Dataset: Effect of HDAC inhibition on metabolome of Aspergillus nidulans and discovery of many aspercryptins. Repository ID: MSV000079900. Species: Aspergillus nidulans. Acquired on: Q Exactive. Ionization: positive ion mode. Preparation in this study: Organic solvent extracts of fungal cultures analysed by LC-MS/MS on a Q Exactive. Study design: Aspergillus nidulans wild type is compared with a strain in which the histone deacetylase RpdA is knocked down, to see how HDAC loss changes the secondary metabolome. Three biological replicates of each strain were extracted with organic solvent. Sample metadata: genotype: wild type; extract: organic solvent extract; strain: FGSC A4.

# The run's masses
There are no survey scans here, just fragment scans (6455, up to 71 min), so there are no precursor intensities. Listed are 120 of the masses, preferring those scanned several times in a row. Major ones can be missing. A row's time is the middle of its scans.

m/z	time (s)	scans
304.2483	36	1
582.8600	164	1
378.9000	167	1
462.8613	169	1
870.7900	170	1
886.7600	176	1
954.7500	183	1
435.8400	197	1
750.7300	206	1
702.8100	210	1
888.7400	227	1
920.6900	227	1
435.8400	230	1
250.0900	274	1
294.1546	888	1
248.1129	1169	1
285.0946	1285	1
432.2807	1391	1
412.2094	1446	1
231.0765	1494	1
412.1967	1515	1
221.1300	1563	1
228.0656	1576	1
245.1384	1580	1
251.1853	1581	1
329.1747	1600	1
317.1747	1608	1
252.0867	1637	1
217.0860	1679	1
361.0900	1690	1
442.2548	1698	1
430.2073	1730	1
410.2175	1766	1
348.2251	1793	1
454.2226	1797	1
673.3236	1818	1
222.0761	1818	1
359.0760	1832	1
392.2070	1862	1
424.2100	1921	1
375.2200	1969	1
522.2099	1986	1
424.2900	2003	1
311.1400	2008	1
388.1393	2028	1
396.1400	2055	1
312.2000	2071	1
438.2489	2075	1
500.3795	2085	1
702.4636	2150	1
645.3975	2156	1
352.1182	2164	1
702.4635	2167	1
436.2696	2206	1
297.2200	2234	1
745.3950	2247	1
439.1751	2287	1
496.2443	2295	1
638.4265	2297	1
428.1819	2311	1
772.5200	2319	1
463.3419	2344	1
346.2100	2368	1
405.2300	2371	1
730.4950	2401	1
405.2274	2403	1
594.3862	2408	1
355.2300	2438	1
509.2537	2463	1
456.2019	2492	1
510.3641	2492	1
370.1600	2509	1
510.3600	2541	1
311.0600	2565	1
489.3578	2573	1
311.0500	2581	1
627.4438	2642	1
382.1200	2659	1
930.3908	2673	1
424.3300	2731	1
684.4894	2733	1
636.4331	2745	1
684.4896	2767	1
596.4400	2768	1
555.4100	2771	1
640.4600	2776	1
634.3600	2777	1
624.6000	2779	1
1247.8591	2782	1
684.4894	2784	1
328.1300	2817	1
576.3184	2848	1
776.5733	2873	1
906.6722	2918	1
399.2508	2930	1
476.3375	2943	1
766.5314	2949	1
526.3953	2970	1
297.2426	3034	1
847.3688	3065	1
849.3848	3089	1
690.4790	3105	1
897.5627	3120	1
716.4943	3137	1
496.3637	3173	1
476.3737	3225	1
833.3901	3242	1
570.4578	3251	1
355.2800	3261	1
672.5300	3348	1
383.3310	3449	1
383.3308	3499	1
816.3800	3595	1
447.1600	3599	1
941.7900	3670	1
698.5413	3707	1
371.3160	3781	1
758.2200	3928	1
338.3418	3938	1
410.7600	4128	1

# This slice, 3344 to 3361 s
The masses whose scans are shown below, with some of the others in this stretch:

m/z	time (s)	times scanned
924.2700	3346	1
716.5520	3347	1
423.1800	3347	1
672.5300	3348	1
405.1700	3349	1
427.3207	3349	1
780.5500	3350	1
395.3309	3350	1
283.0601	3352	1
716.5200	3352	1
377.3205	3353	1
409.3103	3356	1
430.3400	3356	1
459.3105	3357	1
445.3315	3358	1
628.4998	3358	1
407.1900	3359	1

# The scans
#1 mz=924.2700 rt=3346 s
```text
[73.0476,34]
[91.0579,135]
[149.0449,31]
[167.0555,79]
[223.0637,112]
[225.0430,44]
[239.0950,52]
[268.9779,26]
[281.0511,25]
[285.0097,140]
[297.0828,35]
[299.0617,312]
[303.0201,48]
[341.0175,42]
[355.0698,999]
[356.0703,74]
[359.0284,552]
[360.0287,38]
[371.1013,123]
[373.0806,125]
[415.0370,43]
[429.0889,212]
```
Reads as siloxane background ion.

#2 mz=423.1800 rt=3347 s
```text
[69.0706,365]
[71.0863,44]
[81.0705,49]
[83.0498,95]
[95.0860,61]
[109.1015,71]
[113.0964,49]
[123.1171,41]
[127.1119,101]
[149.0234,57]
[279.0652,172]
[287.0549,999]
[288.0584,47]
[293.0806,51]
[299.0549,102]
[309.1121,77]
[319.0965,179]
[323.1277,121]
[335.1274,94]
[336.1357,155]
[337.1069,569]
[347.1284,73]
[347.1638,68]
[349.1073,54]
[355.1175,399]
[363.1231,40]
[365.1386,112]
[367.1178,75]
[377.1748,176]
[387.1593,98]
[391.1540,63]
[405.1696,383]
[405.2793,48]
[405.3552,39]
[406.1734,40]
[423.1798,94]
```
C25H27O6+; most likely C25H26O6 as [M+H]+. No structure assigned.
Peak assignments:
69.0706 C5H9+
71.0863 C5H11+
81.0705 C6H9+
83.0498 C5H7O+
95.0860 C7H11+
109.1015 C8H13+
113.0964 C7H13O+
123.1171 C9H15+
127.1119 C8H15O+
149.0234 C8H5O3+
279.0652 C17H11O4+ loss of C8H16O2
287.0549 C15H11O6+ loss of C10H16
293.0806 C18H13O4+ loss of C7H14O2
299.0549 C16H11O6+ loss of C9H16
309.1121 C19H17O4+ loss of C6H10O2
319.0965 C20H15O4+ loss of C5H12O2
323.1277 C20H19O4+ loss of C5H8O2
335.1274 C21H19O4+ loss of C4H8O2
336.1357 C21H20O4+•
337.1069 C20H17O5+ loss of C5H10O
347.1284 C22H19O4+ loss of C3H8O2
347.1638 C23H23O3+ loss of C2H4O3
349.1073 C21H17O5+ loss of C4H10O
355.1175 C20H19O6+ loss of C5H8
363.1231 C22H19O5+ loss of C3H8O
365.1386 C22H21O5+ loss of C3H6O
367.1178 C21H19O6+ loss of C4H8
377.1748 C24H25O4+ loss of CH2O2
387.1593 C25H23O4+ loss of 2 H2O
391.1540 C24H23O5+ loss of CH4O
405.1696 C25H25O5+ loss of H2O
423.1798 precursor

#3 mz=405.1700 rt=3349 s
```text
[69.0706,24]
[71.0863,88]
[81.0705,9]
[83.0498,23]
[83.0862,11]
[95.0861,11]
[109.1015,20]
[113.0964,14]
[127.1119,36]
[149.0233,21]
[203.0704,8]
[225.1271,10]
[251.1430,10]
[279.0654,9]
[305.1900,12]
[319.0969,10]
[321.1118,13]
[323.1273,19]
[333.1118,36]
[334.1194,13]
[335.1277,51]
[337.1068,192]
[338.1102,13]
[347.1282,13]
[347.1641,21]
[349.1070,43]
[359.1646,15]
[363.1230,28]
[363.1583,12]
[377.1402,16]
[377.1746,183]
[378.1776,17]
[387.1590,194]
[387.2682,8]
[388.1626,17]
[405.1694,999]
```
The ion is C25H25O5+.
Peak assignments:
69.0706 C5H9+
71.0863 C5H11+
81.0705 C6H9+
83.0498 C5H7O+
83.0862 C6H11+
95.0861 C7H11+
109.1015 C8H13+
113.0964 C7H13O+
127.1119 C8H15O+
149.0233 C8H5O3+
203.0704 C12H11O3+
225.1271 C16H17O+ loss of C9H8O4
251.1430 C18H19O+ loss of C7H6O4
279.0654 C17H11O4+ loss of C8H14O
305.1900 C22H25O+ loss of C3O4
319.0969 C20H15O4+ loss of C5H10O
321.1118 C20H17O4+ loss of C5H8O
323.1273 C20H19O4+ loss of C5H6O
333.1118 C21H17O4+ loss of C4H8O
335.1277 C21H19O4+ loss of C4H6O
337.1068 C20H17O5+ loss of C5H8
347.1282 C22H19O4+ loss of C3H6O
347.1641 C23H23O3+ loss of C2H2O2
349.1070 C21H17O5+ loss of C4H8
359.1646 C24H23O3+ loss of CH2O2
363.1230 C22H19O5+ loss of C3H6
363.1583 C23H23O4+ loss of C2H2O
377.1402 C23H21O5+ loss of C2H4
377.1746 C24H25O4+ loss of CO
387.1590 C25H23O4+ loss of H2O
405.1694 precursor

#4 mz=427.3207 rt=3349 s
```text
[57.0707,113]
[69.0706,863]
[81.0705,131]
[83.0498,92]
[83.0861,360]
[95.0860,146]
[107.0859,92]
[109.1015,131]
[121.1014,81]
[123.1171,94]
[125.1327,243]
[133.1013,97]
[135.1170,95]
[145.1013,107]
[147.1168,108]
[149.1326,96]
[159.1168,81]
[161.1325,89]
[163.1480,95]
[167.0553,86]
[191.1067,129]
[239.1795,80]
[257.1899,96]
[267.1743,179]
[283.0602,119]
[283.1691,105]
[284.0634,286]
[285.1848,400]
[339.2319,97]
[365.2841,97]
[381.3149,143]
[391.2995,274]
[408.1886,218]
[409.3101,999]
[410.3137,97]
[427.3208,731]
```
The ion is C28H43O3+. Class: Steroids and steroid derivatives.
Peak assignments:
57.0707 C4H9+
69.0706 C5H9+
81.0705 C6H9+
83.0498 C5H7O+
83.0861 C6H11+
95.0860 C7H11+
107.0859 C8H11+
109.1015 C8H13+
121.1014 C9H13+
123.1171 C9H15+
125.1327 C9H17+
133.1013 C10H13+
135.1170 C10H15+
145.1013 C11H13+
147.1168 C11H15+
149.1326 C11H17+
159.1168 C12H15+
161.1325 C12H17+
163.1480 C12H19+
191.1067 C12H15O2+
239.1795 C18H23+ loss of C10H20O3
257.1899 C18H25O+ loss of C10H18O2
267.1743 C19H23O+ loss of C9H20O2
283.1691 C19H23O2+ loss of C9H20O
285.1848 C19H25O2+ loss of C9H18O
339.2319 C23H31O2+ loss of C5H12O
365.2841 C26H37O+ loss of C2H6O2
381.3149 C27H41O+ loss of CH2O2
391.2995 C28H39O+ loss of 2 H2O
409.3101 C28H41O2+ loss of H2O
427.3208 precursor

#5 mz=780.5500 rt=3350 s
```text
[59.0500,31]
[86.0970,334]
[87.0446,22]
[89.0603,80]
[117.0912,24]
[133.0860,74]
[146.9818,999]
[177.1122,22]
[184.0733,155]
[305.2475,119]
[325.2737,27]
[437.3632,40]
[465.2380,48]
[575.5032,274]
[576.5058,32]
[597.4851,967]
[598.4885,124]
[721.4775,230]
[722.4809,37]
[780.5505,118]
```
C42H80NNaO8P+; most likely C42H80NO8P as [M+Na]+. No structure assigned. Class: Glycerophospholipids.
Peak assignments:
86.0970 C5H12N+
146.9818 C2H5NaO4P+
465.2380 C23H39NaO6P+
721.4775 C39H71NaO8P+ loss of C3H9N
780.5505 precursor

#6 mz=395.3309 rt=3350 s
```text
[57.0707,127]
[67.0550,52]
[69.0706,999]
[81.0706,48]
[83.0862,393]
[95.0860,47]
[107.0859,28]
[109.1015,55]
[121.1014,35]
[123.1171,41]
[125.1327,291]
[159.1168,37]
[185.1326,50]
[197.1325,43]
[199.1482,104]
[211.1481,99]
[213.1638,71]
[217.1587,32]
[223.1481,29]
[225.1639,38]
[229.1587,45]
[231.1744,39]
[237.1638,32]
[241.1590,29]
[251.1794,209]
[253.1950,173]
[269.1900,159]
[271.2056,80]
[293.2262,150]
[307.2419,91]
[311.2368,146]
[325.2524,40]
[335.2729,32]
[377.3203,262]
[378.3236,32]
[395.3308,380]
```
The ion is C28H43O+. Class: Steroids and steroid derivatives.
Structure candidates, most likely first:
CC(C)C(C)C=CC(C)C1CC=C2C3=C(CCC21C)C1(C)CCC(O)CC1=CC3 as [M+H]+ (14%)
Cerevisterol, CC(C)C(C)C=CC(C)C1CCC2C3=CC(O)C4(O)CC(O)CCC4(C)C3CCC21C as [M+H-2H2O]+ (5%)
Ergosta-4,6,8,22E-tetraen-11beta-OL, CC(C)C(C)C=CC(C)C1CCC2C3=C(C(O)CC21C)C1(C)CCCC=C1C=C3 as [M+H]+ (4%)
5,6-Epoxyergosterol, CC(C)C(C)C=CC(C)C1CCC2C3=CC4OC45CC(O)CCC5(C)C3CCC21C as [M+H-H2O]+ (3%)
none of these (74%)
Peak assignments:
57.0707 C4H9+
67.0550 C5H7+
69.0706 C5H9+
81.0706 C6H9+
83.0862 C6H11+
95.0860 C7H11+
109.1015 C8H13+
123.1171 C9H15+
125.1327 C9H17+
185.1326 C14H17+
197.1325 C15H17+ loss of C13H26O
199.1482 C15H19+ loss of C13H24O
211.1481 C16H19+ loss of C12H24O
213.1638 C16H21+ loss of C12H22O
229.1587 C16H21O+ loss of C12H22
251.1794 C19H23+ loss of C9H20O
253.1950 C19H25+ loss of C9H18O
269.1900 C19H25O+ loss of C9H18
271.2056 C19H27O+ loss of C9H16
293.2262 C22H29+ loss of C6H14O
307.2419 C23H31+ loss of C5H12O
311.2368 C22H31O+ loss of C6H12
377.3203 C28H41+ loss of H2O
395.3308 precursor

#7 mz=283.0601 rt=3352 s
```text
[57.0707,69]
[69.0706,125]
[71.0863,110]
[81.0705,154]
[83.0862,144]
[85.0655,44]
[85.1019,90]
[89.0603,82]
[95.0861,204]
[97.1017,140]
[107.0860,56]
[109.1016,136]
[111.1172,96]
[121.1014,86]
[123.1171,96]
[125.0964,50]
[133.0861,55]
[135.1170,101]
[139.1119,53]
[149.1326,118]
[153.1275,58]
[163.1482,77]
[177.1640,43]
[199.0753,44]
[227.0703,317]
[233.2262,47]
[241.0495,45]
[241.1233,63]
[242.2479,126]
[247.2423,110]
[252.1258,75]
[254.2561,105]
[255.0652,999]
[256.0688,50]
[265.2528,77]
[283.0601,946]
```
The ion is C16H11O5+.

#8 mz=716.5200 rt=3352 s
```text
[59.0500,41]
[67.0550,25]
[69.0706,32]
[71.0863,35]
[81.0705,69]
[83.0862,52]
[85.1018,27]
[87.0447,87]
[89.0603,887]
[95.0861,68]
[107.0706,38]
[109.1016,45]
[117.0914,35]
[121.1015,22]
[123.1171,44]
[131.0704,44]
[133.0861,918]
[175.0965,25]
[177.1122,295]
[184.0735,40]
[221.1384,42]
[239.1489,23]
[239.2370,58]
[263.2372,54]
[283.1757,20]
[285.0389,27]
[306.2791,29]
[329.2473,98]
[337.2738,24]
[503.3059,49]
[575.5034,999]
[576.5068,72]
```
PE 34:2, C39H74NO8P, [M+H]+; phosphatidylethanolamine by its class-specific fragments.
Peak assignments:
59.0500 C3H7O+
81.0705 C6H9+
83.0862 C6H11+
87.0447 C4H7O2+
95.0861 C7H11+
109.1016 C8H13+
123.1171 C9H15+
131.0704 C6H11O3+
239.2370 C16H31O+
263.2372 C18H31O+
329.2473 C22H33O2+
575.5034 C37H67O4+ loss of C2H8NO4P

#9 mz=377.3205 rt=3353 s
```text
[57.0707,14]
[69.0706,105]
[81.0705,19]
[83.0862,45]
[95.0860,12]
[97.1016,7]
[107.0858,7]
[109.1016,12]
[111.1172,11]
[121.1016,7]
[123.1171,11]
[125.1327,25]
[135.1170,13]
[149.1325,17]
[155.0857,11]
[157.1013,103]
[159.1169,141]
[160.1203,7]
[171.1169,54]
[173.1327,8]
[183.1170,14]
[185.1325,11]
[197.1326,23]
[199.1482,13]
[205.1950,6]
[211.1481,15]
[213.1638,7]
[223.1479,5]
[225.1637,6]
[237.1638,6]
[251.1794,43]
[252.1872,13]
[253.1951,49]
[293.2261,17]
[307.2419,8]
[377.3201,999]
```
The ion is C28H41+.
Structure candidates for C28H44O2 [M+H-2H2O]+, most likely first:
CC1=C(C=CC2=CCCC3(C)C2CCC3C(C)C=CC(C)C(C)C)CC(O)CC1O (6%)
CC(C)C(C)C=CC(C)C1CCC2C3=C(CCC21C)C1(C)CCC(O)CC1(O)C=C3 (in silico) (5%)
none of these (89%)
Peak assignments:
57.0707 C4H9+
69.0706 C5H9+
81.0705 C6H9+
83.0862 C6H11+
95.0860 C7H11+
97.1016 C7H13+
107.0858 C8H11+
109.1016 C8H13+
111.1172 C8H15+
121.1016 C9H13+
123.1171 C9H15+
125.1327 C9H17+
135.1170 C10H15+
149.1325 C11H17+
155.0857 C12H11+
157.1013 C12H13+
159.1169 C12H15+
171.1169 C13H15+
173.1327 C13H17+
183.1170 C14H15+ loss of C14H26
185.1325 C14H17+ loss of C14H24
197.1326 C15H17+ loss of C13H24
199.1482 C15H19+ loss of C13H22
211.1481 C16H19+ loss of C12H22
213.1638 C16H21+ loss of C12H20
225.1637 C17H21+ loss of C11H20
237.1638 C18H21+ loss of C10H20
251.1794 C19H23+ loss of C9H18
253.1951 C19H25+ loss of C9H16
293.2261 C22H29+ loss of C6H12
307.2419 C23H31+ loss of C5H10
377.3201 precursor

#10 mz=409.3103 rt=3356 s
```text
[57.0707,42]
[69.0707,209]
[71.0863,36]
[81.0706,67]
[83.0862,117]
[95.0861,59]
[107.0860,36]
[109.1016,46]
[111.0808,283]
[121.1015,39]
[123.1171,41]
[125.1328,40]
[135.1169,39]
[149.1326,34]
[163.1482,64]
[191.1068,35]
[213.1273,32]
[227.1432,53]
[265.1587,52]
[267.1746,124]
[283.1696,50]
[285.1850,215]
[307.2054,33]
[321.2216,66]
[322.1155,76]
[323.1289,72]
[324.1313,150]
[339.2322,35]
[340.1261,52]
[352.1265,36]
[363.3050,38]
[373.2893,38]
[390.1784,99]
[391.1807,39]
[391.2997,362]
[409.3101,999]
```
The ion is C28H41O2+.
Peak assignments:
57.0707 C4H9+
69.0707 C5H9+
71.0863 C5H11+
81.0706 C6H9+
83.0862 C6H11+
95.0861 C7H11+
107.0860 C8H11+
109.1016 C8H13+
111.0808 C7H11O+
121.1015 C9H13+
123.1171 C9H15+
125.1328 C9H17+
135.1169 C10H15+
149.1326 C11H17+
163.1482 C12H19+
191.1068 C12H15O2+
213.1273 C15H17O+ loss of C13H24O
227.1432 C16H19O+ loss of C12H22O
265.1587 C19H21O+ loss of C9H20O
267.1746 C19H23O+ loss of C9H18O
283.1696 C19H23O2+ loss of C9H18
285.1850 C19H25O2+ loss of C9H16
307.2054 C22H27O+ loss of C6H14O
321.2216 C23H29O+ loss of C5H12O
339.2322 C23H31O2+ loss of C5H10
363.3050 C27H39+ loss of CH2O2
373.2893 C28H37+ loss of 2 H2O
391.2997 C28H39O+ loss of H2O
409.3101 precursor

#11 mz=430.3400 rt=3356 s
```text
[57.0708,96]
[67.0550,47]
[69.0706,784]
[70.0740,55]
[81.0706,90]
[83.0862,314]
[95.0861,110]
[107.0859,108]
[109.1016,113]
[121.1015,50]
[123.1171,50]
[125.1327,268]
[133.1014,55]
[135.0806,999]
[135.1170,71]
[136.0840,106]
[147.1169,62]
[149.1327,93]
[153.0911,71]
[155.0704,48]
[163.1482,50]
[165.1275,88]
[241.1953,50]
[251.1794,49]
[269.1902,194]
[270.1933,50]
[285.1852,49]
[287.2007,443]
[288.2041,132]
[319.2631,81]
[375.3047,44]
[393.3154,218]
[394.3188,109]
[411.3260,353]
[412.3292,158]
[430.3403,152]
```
Low-mass fragments fit 163.1482 C12H19+, 149.1327 C11H17+, 147.1169 C11H15+, 135.1170 C10H15+, 133.1014 C10H13+, 125.1327 C9H17+, 123.1171 C9H15+, 109.1016 C8H13+, 107.0859 C8H11+, 95.0861 C7H11+, 83.0862 C6H11+, 81.0706 C6H9+, 69.0706 C5H9+, 57.0708 C4H9+.

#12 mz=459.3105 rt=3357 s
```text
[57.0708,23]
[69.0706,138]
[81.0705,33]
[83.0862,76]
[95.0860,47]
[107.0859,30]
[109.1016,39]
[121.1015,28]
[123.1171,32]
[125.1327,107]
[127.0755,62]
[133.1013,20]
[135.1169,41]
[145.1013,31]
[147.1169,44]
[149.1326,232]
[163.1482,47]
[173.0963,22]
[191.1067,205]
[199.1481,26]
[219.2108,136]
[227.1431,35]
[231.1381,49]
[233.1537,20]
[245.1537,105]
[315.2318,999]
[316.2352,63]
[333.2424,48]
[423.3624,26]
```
The ion is C28H43O5+. Class: Prenol lipids.
Peak assignments:
69.0706 C5H9+
83.0862 C6H11+
95.0860 C7H11+
125.1327 C9H17+
127.0755 C7H11O2+
135.1169 C10H15+
147.1169 C11H15+
149.1326 C11H17+
163.1482 C12H19+
191.1067 C12H15O2+
219.2108 C16H27+
231.1381 C15H19O2+
245.1537 C16H21O2+
315.2318 C21H31O2+ loss of C7H12O3
333.2424 C21H33O3+ loss of C7H10O2

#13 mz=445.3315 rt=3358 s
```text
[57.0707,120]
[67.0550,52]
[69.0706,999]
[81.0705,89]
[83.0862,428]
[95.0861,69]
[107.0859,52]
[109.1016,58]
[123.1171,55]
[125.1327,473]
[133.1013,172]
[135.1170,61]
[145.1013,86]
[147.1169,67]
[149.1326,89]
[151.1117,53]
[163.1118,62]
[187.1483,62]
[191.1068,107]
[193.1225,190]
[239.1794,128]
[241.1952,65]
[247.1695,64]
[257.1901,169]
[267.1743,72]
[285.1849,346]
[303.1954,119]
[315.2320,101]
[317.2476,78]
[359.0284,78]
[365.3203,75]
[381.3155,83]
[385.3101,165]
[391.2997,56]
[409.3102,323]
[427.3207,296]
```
The ion is C28H45O4+.
Peak assignments:
57.0707 C4H9+
67.0550 C5H7+
69.0706 C5H9+
81.0705 C6H9+
83.0862 C6H11+
95.0861 C7H11+
107.0859 C8H11+
109.1016 C8H13+
123.1171 C9H15+
125.1327 C9H17+
133.1013 C10H13+
135.1170 C10H15+
145.1013 C11H13+
147.1169 C11H15+
149.1326 C11H17+
151.1117 C10H15O+
163.1118 C11H15O+
187.1483 C14H19+
191.1068 C12H15O2+
193.1225 C12H17O2+
239.1794 C18H23+
241.1952 C18H25+
247.1695 C16H23O2+ loss of C12H22O2
257.1901 C18H25O+ loss of C10H20O3
285.1849 C19H25O2+ loss of C9H20O2
303.1954 C19H27O3+ loss of C9H18O
315.2320 C21H31O2+ loss of C7H14O2
317.2476 C21H33O2+ loss of C7H12O2
365.3203 C27H41+ loss of CH4O4
381.3155 C27H41O+ loss of CH2O2 + H2O
385.3101 C26H41O2+ loss of C2H4O2
391.2997 C28H39O+ loss of 3 H2O
409.3102 C28H41O2+ loss of 2 H2O
427.3207 C28H43O3+ loss of H2O

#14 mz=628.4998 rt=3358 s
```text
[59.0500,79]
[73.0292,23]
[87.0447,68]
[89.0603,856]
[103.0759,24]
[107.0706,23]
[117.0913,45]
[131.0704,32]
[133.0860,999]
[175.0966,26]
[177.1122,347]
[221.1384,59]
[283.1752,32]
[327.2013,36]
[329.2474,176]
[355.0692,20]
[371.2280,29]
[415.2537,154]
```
[M+NH4]+ of C32H66O10; a weak lead is CCCCCCCCCCCCCCOCCOCCOCCOCCOCCOCCOCCOCCOCCO or something close to it.
Peak assignments:
59.0500 C3H7O+
87.0447 C4H7O2+
89.0603 C4H9O2+
117.0913 C6H13O2+
133.0860 C6H13O3+
177.1122 C8H17O4+
221.1384 C10H21O5+
329.2474 C22H33O2+
415.2537 C18H39O10+

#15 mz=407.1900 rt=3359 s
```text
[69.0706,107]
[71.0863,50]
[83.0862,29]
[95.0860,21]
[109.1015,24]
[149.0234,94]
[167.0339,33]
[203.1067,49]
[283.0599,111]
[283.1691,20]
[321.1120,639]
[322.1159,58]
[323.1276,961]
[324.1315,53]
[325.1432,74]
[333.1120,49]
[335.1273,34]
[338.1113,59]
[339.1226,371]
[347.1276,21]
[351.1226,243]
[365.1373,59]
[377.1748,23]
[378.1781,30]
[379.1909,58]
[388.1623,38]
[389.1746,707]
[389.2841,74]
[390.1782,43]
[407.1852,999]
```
Low-mass fragments fit 71.0863 C5H11+, 69.0706 C5H9+.

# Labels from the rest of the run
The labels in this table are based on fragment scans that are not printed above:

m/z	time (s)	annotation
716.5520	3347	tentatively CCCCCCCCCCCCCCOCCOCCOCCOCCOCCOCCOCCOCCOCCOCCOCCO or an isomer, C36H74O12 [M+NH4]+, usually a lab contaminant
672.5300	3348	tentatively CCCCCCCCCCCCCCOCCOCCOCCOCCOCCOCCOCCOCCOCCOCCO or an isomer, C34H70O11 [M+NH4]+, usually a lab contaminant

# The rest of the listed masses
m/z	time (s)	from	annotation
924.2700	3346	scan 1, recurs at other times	probably a siloxane background ion (perhaps background, or a peak's tail)
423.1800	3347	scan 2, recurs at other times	probably C25H26O6 [M+H]+ (perhaps background, or a peak's tail)
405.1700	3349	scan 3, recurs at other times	C25H25O5+ (perhaps background, or a peak's tail)
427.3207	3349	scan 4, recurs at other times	C28H43O3+ (perhaps background, or a peak's tail)
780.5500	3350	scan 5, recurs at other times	probably C42H80NO8P [M+Na]+ (perhaps background, or a peak's tail)
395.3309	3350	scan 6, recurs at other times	C28H43O+ (perhaps background, or a peak's tail)
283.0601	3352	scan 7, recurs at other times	probably C16H11O5+ (perhaps background, or a peak's tail)
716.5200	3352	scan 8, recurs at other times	PE 34:2, C39H74NO8P [M+H]+ (perhaps background, or a peak's tail)
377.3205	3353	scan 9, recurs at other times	C28H41+ (perhaps background, or a peak's tail)
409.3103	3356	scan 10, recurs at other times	C28H41O2+ (perhaps background, or a peak's tail)
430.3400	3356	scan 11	unknown
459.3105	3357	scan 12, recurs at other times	C28H43O5+ (perhaps background, or a peak's tail)
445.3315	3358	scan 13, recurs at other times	C28H45O4+ (perhaps background, or a peak's tail)
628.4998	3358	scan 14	tentatively CCCCCCCCCCCCCCOCCOCCOCCOCCOCCOCCOCCOCCOCCO or an isomer, C32H66O10 [M+NH4]+, usually a lab contaminant
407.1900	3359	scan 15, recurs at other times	unknown (perhaps background, or a peak's tail)